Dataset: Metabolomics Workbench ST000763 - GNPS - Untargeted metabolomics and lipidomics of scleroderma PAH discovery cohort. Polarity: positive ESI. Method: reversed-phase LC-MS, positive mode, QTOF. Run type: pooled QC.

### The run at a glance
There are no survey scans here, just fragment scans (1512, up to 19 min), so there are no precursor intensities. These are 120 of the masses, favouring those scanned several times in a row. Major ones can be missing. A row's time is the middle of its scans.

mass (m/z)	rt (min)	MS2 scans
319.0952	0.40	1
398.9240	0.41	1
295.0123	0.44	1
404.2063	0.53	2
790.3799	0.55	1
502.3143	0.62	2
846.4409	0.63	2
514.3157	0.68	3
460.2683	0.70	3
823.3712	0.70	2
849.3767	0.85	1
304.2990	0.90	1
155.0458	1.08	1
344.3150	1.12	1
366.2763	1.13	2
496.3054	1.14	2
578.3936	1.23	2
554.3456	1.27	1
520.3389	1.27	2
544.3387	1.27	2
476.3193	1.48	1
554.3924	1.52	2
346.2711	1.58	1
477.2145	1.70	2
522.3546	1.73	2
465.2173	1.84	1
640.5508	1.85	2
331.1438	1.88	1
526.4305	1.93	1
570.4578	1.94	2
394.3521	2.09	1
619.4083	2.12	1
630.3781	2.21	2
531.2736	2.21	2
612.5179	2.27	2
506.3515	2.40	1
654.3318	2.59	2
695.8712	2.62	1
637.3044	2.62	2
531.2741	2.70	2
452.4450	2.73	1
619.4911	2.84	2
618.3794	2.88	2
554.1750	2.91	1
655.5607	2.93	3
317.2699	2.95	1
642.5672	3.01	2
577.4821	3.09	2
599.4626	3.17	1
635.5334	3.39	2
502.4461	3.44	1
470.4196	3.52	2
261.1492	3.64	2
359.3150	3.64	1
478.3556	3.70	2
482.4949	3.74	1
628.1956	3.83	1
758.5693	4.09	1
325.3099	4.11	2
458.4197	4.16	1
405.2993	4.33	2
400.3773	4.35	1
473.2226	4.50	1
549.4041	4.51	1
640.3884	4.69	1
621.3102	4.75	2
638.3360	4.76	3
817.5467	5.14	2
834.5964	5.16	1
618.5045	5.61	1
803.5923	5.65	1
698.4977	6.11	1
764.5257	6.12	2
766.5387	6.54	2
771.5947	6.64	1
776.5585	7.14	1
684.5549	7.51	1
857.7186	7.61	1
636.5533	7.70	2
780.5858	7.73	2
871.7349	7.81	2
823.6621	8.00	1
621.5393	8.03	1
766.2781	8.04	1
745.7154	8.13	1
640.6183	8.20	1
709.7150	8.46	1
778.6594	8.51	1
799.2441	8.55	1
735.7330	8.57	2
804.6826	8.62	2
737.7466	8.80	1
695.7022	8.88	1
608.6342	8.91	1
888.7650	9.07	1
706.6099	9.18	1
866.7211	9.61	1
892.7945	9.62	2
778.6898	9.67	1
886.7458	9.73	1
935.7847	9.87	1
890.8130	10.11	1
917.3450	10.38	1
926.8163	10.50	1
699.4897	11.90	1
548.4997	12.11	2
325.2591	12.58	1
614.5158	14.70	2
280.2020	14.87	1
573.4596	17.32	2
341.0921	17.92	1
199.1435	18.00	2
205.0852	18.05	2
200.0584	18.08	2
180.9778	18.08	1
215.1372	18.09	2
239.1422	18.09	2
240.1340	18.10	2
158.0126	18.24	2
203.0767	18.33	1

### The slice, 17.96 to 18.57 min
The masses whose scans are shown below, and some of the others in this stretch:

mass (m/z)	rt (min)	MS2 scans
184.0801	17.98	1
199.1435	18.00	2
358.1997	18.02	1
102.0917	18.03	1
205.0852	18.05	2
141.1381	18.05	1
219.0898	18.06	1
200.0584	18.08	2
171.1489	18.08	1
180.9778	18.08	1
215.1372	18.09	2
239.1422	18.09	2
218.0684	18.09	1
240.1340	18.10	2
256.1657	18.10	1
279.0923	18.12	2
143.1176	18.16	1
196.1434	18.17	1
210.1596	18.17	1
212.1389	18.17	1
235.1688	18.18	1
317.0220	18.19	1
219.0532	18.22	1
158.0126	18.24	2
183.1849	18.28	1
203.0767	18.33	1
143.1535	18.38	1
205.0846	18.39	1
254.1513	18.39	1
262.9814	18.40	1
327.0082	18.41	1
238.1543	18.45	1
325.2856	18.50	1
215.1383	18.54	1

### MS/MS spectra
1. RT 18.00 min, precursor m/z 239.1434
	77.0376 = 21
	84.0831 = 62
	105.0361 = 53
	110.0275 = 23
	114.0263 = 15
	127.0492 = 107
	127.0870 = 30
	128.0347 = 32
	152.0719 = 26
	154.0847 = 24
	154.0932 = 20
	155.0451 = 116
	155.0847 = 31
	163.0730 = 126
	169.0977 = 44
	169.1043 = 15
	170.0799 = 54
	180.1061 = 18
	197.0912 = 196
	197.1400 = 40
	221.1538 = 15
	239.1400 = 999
Small ions: 155.0847 C12H11+.

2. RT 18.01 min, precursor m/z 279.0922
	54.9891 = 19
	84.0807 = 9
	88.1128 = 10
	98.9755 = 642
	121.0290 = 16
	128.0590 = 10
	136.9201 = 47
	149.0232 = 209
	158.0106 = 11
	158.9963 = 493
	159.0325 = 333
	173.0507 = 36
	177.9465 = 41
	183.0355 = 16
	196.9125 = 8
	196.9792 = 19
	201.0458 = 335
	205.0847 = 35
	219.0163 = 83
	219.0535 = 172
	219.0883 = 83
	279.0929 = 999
Composition C18H16OP+; not identified further. Much of the strong signal is not assigned to this ion.

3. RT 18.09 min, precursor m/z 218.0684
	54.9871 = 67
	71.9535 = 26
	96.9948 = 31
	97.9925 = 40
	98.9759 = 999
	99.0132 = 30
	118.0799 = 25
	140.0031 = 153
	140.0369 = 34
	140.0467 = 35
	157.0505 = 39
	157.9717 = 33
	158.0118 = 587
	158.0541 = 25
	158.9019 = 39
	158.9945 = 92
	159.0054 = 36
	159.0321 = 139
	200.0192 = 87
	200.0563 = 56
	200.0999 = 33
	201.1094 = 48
Probably not a sample metabolite as such: calcium adduct ion, CaC7H16NO4+.

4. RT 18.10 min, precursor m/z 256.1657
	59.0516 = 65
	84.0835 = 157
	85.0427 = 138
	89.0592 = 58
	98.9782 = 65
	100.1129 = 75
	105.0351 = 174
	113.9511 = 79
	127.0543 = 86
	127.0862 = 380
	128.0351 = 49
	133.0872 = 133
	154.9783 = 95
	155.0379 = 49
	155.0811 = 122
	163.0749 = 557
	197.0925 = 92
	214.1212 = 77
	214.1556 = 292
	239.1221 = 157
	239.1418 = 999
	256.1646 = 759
Precursor loses C2H2O to 214.1556. Small ions: 100.1129 C6H14N+, 89.0592 C4H9O2+.

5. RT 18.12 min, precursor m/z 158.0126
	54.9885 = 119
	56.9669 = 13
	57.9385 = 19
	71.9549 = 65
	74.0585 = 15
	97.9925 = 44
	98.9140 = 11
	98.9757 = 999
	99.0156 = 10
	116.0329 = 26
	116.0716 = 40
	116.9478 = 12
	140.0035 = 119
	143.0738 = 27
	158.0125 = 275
Likely inorganic or metal-containing ion.

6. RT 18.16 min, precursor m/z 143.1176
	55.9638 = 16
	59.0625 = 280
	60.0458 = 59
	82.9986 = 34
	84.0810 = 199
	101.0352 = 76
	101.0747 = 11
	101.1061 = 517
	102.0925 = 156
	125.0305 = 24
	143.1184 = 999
Composition C7H15N2O+; not identified further.
Peaks:
84.0810 C5H10N+ loss of C2H5NO
101.1061 C5H13N2+ loss of C2H2O
143.1184 C7H15N2O+ precursor

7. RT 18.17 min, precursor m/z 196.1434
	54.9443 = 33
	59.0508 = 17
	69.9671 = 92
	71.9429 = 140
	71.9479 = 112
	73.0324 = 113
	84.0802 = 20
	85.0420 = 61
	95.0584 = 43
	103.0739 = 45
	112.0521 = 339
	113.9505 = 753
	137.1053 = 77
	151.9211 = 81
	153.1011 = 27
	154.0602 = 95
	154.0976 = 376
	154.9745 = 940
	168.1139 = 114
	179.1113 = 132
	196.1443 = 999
Precursor loses C3H6 to 154.0976.

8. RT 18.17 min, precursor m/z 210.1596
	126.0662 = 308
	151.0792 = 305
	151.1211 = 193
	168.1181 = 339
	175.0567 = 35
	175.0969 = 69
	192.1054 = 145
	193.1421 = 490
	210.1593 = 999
Best ion formula, uncertain: C11H20N3O+. This scan alone may not settle the call.

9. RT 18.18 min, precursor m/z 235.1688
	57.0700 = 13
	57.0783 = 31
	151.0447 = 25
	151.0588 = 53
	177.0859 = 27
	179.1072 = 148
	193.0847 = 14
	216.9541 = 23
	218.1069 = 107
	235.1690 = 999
C15H23O2+; most likely C15H22O2 as [M+H]+. No structure assigned.

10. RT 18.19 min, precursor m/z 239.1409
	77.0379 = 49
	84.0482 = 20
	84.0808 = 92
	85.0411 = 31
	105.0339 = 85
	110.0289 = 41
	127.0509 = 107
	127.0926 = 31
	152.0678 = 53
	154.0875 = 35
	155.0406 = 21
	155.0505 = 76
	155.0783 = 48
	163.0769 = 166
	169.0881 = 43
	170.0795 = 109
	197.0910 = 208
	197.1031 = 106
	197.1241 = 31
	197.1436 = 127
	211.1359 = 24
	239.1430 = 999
Small ions: 84.0808 C5H10N+, 77.0379 C6H5+.

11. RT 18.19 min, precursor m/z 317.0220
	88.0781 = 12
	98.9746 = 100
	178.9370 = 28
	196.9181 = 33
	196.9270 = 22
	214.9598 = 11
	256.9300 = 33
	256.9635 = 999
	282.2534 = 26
Likely inorganic or metal-containing ion.

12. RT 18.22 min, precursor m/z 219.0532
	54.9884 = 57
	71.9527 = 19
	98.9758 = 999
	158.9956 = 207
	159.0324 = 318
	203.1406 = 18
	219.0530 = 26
Likely metal adduct ion.

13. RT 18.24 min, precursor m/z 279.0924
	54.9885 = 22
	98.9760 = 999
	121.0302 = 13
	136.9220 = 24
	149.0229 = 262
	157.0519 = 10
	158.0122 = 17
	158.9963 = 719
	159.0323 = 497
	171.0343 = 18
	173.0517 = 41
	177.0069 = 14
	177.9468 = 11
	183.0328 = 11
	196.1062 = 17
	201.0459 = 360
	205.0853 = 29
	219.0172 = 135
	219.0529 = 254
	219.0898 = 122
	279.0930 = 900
Composition C18H16OP+; not identified further. Much of the strong signal is not assigned to this ion.

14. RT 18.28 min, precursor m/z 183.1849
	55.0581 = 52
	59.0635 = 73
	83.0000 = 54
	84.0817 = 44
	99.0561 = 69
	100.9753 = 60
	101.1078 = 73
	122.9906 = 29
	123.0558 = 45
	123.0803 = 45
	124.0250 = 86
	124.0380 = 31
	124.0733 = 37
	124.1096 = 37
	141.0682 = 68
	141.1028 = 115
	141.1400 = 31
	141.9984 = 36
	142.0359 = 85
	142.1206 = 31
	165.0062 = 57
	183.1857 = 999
Best ion formula, uncertain: C11H23N2+. This scan alone may not settle the call.

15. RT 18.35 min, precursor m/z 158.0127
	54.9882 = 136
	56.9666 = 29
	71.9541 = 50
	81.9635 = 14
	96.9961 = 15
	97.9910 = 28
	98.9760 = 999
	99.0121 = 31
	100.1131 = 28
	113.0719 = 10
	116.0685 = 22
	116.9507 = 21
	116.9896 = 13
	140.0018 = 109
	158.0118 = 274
Likely inorganic or metal-containing ion.

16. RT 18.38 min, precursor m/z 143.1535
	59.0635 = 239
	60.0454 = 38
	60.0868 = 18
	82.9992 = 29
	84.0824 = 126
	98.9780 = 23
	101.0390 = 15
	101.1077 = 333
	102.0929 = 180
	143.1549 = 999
Precursor loses C3H6 to 101.1077. Small ions: 101.1077 C5H13N2+.

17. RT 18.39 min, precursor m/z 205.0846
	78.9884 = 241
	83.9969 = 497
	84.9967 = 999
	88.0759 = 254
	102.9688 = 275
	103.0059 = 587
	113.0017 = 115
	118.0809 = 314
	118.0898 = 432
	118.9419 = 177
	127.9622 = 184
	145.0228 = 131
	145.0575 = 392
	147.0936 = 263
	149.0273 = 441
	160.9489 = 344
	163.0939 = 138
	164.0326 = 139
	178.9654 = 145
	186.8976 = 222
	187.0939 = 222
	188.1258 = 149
Probably not a sample metabolite as such: calcium adduct ion, CaC6H17N2O3+. This scan alone may not settle the call.

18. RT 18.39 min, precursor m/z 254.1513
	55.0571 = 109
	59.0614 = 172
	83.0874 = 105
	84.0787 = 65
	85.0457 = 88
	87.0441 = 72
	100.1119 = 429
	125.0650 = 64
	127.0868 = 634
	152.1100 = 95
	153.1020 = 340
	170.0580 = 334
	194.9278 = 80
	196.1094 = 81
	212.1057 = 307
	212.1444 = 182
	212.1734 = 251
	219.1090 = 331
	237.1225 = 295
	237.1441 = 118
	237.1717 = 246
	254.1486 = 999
Precursor loses C3H6 to 212.1057. Small ions: 127.0868 C6H11N2O+, 100.1119 C6H14N+, 87.0441 C4H7O2+.

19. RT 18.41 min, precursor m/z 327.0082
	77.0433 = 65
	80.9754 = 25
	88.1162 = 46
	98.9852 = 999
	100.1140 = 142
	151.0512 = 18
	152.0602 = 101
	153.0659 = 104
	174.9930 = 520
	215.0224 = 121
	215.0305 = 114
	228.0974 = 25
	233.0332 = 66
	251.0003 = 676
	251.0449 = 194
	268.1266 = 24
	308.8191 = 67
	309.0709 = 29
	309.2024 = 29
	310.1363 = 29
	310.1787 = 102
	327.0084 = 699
Composition C9H19Cl3O4P+; not identified further. This scan alone may not settle the call.

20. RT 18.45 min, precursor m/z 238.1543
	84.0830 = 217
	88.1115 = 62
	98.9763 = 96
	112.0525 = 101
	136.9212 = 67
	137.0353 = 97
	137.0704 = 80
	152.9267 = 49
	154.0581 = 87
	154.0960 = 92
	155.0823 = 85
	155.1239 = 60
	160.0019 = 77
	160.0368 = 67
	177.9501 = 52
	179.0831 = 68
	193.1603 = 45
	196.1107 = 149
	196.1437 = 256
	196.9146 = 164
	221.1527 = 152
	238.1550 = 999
Best ion formula, uncertain: C12H20N3O2+. This ion alone may not settle the call.

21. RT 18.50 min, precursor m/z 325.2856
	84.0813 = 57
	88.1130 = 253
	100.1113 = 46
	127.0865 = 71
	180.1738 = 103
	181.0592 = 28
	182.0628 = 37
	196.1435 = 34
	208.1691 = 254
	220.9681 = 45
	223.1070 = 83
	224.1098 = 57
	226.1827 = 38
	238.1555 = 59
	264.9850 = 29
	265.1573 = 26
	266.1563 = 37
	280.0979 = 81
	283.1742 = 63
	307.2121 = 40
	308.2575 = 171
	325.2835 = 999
C19H37N2O2+; most likely C19H36N2O2 as [M+H]+. No structure assigned.

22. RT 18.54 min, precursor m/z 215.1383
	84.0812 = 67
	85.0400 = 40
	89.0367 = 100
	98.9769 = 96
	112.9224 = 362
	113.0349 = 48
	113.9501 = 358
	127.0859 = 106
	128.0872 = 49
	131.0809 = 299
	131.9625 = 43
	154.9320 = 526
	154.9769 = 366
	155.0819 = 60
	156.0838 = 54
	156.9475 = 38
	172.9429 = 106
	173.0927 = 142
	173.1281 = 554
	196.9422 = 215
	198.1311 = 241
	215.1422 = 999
Precursor loses C2H2O to 173.1281. Small ions: 131.0809 C5H11N2O2+, 85.0400 C3H5N2O+, 84.0812 C5H10N+.

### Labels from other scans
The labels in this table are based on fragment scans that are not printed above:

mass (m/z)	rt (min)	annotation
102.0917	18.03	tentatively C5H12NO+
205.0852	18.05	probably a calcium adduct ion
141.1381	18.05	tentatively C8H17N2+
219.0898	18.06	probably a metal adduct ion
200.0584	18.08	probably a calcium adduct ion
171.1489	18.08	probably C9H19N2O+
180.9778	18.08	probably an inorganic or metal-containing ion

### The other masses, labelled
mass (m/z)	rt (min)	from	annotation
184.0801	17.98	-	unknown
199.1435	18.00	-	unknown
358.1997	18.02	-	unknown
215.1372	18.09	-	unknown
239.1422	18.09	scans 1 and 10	unknown
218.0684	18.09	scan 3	probably a calcium adduct ion
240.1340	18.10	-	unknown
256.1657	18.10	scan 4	unknown
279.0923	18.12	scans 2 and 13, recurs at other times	probably C18H16OP+ (the spectrum may be mixed) (perhaps background, or a peak's tail)
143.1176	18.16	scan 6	C7H15N2O+
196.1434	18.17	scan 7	unknown
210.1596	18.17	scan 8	tentatively C11H20N3O+
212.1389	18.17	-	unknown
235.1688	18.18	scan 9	probably C15H22O2 [M+H]+
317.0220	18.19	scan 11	probably an inorganic or metal-containing ion
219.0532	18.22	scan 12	probably a metal adduct ion
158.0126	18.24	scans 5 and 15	probably an inorganic or metal-containing ion
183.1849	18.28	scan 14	tentatively C11H23N2+
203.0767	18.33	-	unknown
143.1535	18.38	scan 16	unknown
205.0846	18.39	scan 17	probably a calcium adduct ion
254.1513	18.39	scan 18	unknown
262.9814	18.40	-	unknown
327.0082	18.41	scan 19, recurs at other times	probably C9H19Cl3O4P+ (perhaps background, or a peak's tail)
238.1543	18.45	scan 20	tentatively C12H20N3O2+
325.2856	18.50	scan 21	probably C19H36N2O2 [M+H]+
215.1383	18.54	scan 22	unknown